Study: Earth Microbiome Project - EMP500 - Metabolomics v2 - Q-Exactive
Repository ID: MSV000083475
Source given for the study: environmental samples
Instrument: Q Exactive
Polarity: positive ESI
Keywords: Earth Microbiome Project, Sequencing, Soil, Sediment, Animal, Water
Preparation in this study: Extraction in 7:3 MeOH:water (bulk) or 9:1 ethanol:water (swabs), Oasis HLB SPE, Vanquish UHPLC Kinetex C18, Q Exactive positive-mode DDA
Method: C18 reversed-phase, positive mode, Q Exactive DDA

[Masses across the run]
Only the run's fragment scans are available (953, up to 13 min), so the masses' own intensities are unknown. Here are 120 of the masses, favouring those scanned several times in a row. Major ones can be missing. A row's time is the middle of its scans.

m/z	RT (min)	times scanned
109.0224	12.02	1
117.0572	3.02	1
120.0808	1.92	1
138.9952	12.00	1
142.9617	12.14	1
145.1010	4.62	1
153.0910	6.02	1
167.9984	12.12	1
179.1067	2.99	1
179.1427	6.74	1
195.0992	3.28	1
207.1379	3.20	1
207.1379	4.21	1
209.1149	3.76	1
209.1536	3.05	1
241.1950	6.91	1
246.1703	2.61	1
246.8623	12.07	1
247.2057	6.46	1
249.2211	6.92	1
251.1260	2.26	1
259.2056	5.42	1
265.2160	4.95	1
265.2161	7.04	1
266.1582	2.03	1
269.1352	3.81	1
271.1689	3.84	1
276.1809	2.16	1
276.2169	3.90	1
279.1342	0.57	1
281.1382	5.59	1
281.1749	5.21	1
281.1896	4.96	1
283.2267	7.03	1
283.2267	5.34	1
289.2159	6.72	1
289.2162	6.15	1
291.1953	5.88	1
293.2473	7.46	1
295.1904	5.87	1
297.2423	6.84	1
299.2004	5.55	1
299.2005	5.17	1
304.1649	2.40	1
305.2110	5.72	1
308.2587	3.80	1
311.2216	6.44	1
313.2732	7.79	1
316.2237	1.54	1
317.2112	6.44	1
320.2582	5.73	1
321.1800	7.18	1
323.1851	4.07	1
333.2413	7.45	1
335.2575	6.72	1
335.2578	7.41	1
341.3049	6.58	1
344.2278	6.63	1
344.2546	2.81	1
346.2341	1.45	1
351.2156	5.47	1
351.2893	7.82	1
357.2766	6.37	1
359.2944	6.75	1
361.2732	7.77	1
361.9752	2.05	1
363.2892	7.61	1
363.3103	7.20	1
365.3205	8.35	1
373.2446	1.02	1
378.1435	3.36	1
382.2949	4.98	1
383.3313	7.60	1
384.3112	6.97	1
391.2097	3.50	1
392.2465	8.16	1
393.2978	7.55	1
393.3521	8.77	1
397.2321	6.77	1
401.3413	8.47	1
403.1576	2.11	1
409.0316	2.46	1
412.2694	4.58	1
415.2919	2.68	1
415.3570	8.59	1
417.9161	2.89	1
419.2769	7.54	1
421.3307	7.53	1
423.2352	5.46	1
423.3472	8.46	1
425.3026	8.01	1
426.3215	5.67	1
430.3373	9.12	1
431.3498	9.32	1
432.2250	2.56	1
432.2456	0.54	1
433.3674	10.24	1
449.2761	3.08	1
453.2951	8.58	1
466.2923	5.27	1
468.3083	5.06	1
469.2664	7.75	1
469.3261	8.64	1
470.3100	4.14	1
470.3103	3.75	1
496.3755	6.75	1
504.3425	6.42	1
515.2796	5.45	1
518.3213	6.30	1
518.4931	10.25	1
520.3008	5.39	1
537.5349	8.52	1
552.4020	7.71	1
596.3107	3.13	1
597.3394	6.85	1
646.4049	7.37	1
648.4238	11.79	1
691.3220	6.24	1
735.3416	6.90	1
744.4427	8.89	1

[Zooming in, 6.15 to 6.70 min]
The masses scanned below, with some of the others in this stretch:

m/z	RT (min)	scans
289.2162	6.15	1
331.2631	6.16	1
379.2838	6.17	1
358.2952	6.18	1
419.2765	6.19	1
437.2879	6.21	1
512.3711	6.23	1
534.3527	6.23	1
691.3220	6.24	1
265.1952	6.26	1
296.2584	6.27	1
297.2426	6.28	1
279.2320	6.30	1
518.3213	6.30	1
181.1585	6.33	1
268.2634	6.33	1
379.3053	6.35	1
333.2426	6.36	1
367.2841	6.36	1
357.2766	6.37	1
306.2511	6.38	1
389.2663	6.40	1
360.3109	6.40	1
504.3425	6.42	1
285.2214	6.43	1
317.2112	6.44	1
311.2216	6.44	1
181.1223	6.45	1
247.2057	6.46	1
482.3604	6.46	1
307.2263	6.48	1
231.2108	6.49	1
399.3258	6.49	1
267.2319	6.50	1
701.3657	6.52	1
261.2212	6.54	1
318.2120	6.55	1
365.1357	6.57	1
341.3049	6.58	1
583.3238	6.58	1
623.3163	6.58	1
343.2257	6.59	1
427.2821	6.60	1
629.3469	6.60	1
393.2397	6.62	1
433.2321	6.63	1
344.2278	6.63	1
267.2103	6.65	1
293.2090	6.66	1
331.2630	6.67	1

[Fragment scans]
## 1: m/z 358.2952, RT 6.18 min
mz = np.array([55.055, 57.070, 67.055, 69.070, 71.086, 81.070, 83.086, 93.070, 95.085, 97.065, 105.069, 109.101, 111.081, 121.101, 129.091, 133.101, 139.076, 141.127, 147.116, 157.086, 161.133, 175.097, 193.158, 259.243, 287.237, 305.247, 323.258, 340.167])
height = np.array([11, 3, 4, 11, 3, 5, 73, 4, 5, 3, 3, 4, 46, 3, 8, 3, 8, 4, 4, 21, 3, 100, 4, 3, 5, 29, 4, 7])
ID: Assigned product ions: 305.247 C20H33O2+, 175.097 C8H15O4+, 111.081 C7H11O+, 83.086 C6H11+. Ion formula C20H40NO4+; adduct and structure open. (p = 0.96)

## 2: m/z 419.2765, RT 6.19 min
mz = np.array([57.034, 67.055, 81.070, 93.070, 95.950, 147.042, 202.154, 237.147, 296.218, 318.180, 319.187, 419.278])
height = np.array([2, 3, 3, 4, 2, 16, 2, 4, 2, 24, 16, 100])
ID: Peaks explained: 319.187 C17H28NaO4+, 237.147 C12H22NaO3+, 147.042 C7H8NaO2+, 93.070 C7H9+. Ion C23H40NaO5+, likely [M+Na]+ of C23H40O5; structure open. (p = 0.84)

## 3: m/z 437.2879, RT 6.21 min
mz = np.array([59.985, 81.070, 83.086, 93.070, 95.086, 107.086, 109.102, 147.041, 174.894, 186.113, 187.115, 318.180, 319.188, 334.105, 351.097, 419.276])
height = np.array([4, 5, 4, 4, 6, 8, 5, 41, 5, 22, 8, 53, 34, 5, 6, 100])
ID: Peaks explained: 419.276 C23H40NaO5+, 319.188 C17H28NaO4+, 147.041 C7H8NaO2+, 109.102 C8H13+, 107.086 C8H11+, 95.086 C7H11+. Best ion formula, uncertain: C23H42NaO6+. (p = 0.51)

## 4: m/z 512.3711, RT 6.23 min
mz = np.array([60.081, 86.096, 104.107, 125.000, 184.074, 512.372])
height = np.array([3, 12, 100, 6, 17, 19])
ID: Peaks explained: 184.074 C5H15NO4P+, 125.000 C2H6O4P+, 104.107 C5H14NO+, 86.096 C5H12N+. Ion formula C25H55NO7P+; adduct and structure open. (p = 0.99) Likely class: Glycerophospholipids.

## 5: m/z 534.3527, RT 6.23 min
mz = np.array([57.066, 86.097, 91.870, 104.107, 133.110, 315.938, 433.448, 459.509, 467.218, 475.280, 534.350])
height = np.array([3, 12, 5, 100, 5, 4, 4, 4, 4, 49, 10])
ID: Ion C25H54NNaO7P+, likely [M+Na]+ of C25H54NO7P; structure open. (p = 0.97) Likely class: Glycerophospholipids.

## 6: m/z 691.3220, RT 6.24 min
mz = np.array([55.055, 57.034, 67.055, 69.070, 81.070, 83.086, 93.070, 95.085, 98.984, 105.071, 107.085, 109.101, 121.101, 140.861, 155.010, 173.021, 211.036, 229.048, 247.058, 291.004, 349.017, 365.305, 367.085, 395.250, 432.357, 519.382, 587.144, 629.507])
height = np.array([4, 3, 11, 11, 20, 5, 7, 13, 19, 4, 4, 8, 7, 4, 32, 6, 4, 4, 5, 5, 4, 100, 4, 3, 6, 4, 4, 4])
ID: Fragments with one fitting formula: 109.101 C8H13+, 95.085 C7H11+, 81.070 C6H9+, 69.070 C5H9+, 67.055 C5H7+.

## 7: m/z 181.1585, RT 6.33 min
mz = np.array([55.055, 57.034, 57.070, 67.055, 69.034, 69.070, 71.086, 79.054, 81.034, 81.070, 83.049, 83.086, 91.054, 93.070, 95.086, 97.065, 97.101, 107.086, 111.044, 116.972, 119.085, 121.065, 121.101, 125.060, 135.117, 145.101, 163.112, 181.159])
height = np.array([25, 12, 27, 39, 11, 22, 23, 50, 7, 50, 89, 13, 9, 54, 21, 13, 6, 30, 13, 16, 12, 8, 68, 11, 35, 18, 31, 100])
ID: Assigned product ions: 121.101 C9H13+, 93.070 C7H9+, 83.049 C5H7O+, 81.070 C6H9+, 79.054 C6H7+, 67.055 C5H7+. Ion formula C12H21O+; adduct and structure open. (p = 1.00)

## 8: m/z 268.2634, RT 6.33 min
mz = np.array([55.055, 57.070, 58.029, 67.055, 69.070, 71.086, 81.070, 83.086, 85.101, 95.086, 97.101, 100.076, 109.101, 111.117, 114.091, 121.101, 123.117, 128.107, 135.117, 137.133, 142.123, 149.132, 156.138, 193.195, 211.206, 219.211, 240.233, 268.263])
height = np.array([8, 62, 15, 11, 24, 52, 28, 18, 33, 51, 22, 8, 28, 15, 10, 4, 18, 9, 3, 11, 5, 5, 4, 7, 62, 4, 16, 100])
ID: Assigned ions: 211.206 C14H27O+, 71.086 C5H11+, 57.070 C4H9+. Ion formula C17H34NO+; adduct and structure open. (p = 0.99)

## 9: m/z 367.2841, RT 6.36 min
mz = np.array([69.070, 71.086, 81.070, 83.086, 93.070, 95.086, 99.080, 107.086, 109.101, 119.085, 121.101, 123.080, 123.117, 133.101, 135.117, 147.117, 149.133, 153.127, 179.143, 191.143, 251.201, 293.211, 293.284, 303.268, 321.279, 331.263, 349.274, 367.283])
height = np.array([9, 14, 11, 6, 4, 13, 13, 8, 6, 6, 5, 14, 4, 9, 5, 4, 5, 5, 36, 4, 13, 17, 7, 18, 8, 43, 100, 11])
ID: Assigned ions: 349.274 C22H37O3+, 331.263 C22H35O2+. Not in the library, but it fragments like FA 18:2;O offset by +70.0419 = +C4H6O. Likely C22H38O4, observed as [M+H]+. The link is tentative.

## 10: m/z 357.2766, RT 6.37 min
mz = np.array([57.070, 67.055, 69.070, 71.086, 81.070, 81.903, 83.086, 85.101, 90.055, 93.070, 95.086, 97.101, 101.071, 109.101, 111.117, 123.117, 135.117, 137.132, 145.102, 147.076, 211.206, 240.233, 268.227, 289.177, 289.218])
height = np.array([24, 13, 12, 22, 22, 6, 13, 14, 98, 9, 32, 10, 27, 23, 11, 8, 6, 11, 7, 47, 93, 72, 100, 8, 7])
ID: Ion formula C22H38NaO2+; adduct and structure open. Another ion of the same compound would help confirm this.

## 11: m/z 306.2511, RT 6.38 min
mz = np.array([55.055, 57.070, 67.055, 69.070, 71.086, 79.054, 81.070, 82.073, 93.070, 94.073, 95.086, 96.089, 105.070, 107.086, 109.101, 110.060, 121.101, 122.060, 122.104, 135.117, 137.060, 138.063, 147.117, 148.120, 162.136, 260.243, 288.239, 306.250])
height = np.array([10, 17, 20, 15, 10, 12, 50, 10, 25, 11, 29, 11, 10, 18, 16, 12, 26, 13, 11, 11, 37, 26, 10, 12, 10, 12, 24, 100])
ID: Fragments with one fitting formula: 109.101 C8H13+, 95.086 C7H11+, 93.070 C7H9+, 81.070 C6H9+, 67.055 C5H7+.

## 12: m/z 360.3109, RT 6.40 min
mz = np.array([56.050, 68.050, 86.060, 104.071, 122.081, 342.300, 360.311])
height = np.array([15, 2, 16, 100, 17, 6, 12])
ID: Peaks explained: 122.081 C4H12NO3+, 104.071 C4H10NO2+, 86.060 C4H8NO+, 56.050 C3H6N+. Ion C20H42NO4+, likely [M+H]+ of C20H41NO4; structure open. (p = 0.99).
Candidates for C20H41NO4 [M+H]+, with the chance of each: [2-amino-3-hydroxy-2-(hydroxymethyl)propyl] hexadecanoate, CCCCCCCCCCCCCCCC(=O)OCC(N)(CO)CO 0.45; [bis(2-hydroxyethyl)amino] hexadecanoate, CCCCCCCCCCCCCCCC(=O)ON(CCO)CCO 0.07; something else 0.48

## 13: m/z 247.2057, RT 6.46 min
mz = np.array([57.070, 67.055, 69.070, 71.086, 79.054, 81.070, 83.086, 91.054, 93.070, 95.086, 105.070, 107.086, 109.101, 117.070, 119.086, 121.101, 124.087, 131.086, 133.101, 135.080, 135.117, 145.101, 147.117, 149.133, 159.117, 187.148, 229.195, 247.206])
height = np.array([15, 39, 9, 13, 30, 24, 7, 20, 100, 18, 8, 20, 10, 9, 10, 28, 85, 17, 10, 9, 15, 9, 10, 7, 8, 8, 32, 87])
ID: Assigned ions: 229.195 C17H25+, 93.070 C7H9+, 79.054 C6H7+, 67.055 C5H7+. Ion formula C17H27O+; adduct and structure open. (p = 1.00)

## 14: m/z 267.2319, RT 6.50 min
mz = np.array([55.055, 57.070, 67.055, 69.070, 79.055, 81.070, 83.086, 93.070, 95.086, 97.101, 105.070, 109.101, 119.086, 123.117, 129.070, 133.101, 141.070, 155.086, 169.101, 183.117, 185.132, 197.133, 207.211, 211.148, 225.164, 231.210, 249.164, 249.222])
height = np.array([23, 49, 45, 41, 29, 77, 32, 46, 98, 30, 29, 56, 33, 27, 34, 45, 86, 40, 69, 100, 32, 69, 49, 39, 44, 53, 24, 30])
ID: Ion formula C17H31O2+; adduct and structure open. (p = 0.91).
Candidates for C17H30O2 [M+H]+, with the chance of each: 4-dodecyl-2-methyl-2H-furan-5-one, CCCCCCCCCCCCC1=CC(C)OC1=O 0.10; 5-tridecyl-3H-furan-2-one, CCCCCCCCCCCCCC1=CCC(=O)O1 0.04; 3-tridecyl-2H-furan-5-one, CCCCCCCCCCCCCC1=CC(=O)OC1 0.03; something else 0.83

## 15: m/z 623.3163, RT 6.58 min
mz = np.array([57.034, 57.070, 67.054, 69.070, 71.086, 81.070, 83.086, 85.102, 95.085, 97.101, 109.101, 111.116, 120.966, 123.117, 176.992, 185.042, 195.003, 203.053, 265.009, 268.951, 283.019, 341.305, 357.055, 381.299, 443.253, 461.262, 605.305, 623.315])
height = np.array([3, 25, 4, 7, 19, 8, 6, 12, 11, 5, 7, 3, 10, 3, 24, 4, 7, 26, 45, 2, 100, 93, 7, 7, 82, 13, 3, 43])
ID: Fragment formulas: 341.305 C21H41O3+, 283.019 C6H13NaO9P+. Probably LPI 18:0, C27H53O12P, as [M+Na]+. (p = 0.77)

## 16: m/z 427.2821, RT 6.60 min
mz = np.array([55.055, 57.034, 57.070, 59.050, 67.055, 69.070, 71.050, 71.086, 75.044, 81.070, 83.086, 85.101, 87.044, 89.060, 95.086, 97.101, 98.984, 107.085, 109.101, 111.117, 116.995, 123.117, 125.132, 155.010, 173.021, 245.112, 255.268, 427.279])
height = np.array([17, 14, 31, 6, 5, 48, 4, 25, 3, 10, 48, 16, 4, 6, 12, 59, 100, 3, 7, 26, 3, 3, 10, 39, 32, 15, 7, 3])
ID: Tentative formulas, best first: C20H44O7P+, score 0.20. Fragments with one fitting formula: 111.117 C8H15+, 97.101 C7H13+, 83.086 C6H11+, 69.070 C5H9+, 57.070 C4H9+.

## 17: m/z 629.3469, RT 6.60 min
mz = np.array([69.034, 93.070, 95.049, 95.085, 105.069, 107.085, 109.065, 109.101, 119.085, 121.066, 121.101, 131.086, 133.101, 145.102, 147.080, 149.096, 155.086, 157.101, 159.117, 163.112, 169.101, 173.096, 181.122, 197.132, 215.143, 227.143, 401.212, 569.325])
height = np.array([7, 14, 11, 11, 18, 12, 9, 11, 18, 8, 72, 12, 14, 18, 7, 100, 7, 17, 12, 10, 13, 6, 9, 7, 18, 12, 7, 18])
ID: Tentative formulas, best first: C39H49O7+, score 0.71. If right, neutral C39H48O7, [M+H]+. Under C39H49O7+: assigned ions: 215.143 C15H19O+, 149.096 C10H13O+, 121.101 C9H13+. Mass differences fit C2H4O2 to 569.325.

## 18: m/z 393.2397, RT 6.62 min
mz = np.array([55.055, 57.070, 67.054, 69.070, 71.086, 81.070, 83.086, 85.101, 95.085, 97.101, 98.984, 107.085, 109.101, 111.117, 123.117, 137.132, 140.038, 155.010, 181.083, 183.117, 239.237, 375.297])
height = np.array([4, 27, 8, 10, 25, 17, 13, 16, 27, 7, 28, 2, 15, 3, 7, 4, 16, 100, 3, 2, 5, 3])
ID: Assigned ions: 155.010 C3H8O5P+, 98.984 H4O4P+, 57.070 C4H9+. Ion formula C19H38O6P+; adduct and structure open. (p = 1.00) Likely class: Glycerophospholipids.

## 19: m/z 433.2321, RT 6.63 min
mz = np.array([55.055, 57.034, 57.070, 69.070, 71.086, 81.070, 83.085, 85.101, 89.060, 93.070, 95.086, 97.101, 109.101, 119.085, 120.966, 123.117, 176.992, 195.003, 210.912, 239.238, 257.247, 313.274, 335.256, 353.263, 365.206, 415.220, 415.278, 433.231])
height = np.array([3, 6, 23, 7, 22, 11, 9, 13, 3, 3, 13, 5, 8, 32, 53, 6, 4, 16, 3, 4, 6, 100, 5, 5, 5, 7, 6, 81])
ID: Assigned product ions: 195.003 C3H9NaO6P+, 119.085 C9H11+, 71.086 C5H11+, 57.070 C4H9+. Ion formula C19H39NaO7P+; adduct and structure open.

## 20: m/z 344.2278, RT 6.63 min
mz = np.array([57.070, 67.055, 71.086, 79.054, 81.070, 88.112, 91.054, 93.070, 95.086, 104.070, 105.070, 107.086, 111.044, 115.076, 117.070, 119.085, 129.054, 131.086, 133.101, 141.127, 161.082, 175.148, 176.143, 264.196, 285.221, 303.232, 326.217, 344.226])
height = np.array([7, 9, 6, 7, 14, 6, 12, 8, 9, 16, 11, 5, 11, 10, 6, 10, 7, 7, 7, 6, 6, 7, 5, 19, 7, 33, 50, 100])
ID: Best ion formula, uncertain: C20H32NaO3+. What was isolated is the M+1 isotope of that ion. (p = 0.70)

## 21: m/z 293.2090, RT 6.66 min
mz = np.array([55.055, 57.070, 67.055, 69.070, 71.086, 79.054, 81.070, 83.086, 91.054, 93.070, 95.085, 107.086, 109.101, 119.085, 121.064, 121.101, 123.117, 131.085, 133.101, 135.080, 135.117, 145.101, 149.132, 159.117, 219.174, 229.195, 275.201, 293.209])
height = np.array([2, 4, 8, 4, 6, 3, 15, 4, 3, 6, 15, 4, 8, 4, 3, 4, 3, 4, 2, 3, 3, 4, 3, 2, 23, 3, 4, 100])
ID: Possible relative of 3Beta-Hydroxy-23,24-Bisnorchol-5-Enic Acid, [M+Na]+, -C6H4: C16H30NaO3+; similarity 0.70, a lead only. Tentative formulas, best first: C16H30NaO3+, score 0.14. Fragments with one fitting formula: 109.101 C8H13+, 95.085 C7H11+, 93.070 C7H9+, 81.070 C6H9+, 67.055 C5H7+.

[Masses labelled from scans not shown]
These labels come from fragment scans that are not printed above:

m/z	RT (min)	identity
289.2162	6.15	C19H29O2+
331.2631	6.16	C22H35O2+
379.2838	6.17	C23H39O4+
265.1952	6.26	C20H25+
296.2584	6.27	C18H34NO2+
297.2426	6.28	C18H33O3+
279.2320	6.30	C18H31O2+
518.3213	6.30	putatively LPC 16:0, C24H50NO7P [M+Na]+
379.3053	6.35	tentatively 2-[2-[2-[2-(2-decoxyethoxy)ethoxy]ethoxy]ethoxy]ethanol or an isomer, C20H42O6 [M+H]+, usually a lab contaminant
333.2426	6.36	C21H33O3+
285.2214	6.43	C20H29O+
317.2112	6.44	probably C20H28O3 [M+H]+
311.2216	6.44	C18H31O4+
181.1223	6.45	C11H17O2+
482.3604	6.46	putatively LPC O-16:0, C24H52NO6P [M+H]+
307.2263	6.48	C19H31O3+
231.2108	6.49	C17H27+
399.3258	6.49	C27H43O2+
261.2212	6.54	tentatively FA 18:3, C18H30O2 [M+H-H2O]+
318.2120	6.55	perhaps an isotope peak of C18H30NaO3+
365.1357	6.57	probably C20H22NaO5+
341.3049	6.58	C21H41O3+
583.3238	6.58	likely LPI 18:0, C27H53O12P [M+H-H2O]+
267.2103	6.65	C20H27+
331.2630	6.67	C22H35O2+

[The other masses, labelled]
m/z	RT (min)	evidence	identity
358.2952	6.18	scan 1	C20H40NO4+
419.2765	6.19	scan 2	probably C23H40O5 [M+Na]+
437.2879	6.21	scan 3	tentatively C23H42NaO6+
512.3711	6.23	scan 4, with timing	probably [M+H]+ of the molecule that gives 534.3527 (C25H54NO7P)
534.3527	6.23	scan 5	probably C25H54NO7P [M+Na]+
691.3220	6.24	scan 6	unknown
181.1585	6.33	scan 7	C12H21O+
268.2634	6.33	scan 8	C17H34NO+
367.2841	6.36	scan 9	probably C22H38O4 [M+H]+
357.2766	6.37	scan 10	probably C22H38NaO2+
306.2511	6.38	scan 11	unknown
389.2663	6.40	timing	probably [M+Na]+ of the molecule that gives 367.2841 (C22H38O4)
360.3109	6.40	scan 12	probably C20H41NO4 [M+H]+
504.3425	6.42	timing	probably [M+Na]+ of the molecule that gives 482.3604 (putatively LPC O-16:0)
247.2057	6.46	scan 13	C17H27O+
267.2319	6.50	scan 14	C17H31O2+
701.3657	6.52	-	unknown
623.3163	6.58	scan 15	likely LPI 18:0, C27H53O12P [M+Na]+
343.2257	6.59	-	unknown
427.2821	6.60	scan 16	unknown
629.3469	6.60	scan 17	unknown
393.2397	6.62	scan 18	C19H38O6P+
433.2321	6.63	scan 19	probably C19H39NaO7P+
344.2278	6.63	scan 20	perhaps an isotope peak of C20H32NaO3+
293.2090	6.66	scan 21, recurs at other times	unknown (perhaps background, or a peak's tail)

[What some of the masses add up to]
- At 6.23 min, 2 masses probably come from one molecule, C25H54NO7P: 534.3527 [M+Na]+ and 512.3711 [M+H]+.
- At 6.36 min, 2 masses probably come from one molecule, C22H38O4: 367.2841 [M+H]+ and 389.2663 [M+Na]+.
- At 6.46 min, 2 masses probably come from one molecule, putatively LPC O-16:0 (C24H52NO6P): 482.3604 [M+H]+ and 504.3425 [M+Na]+.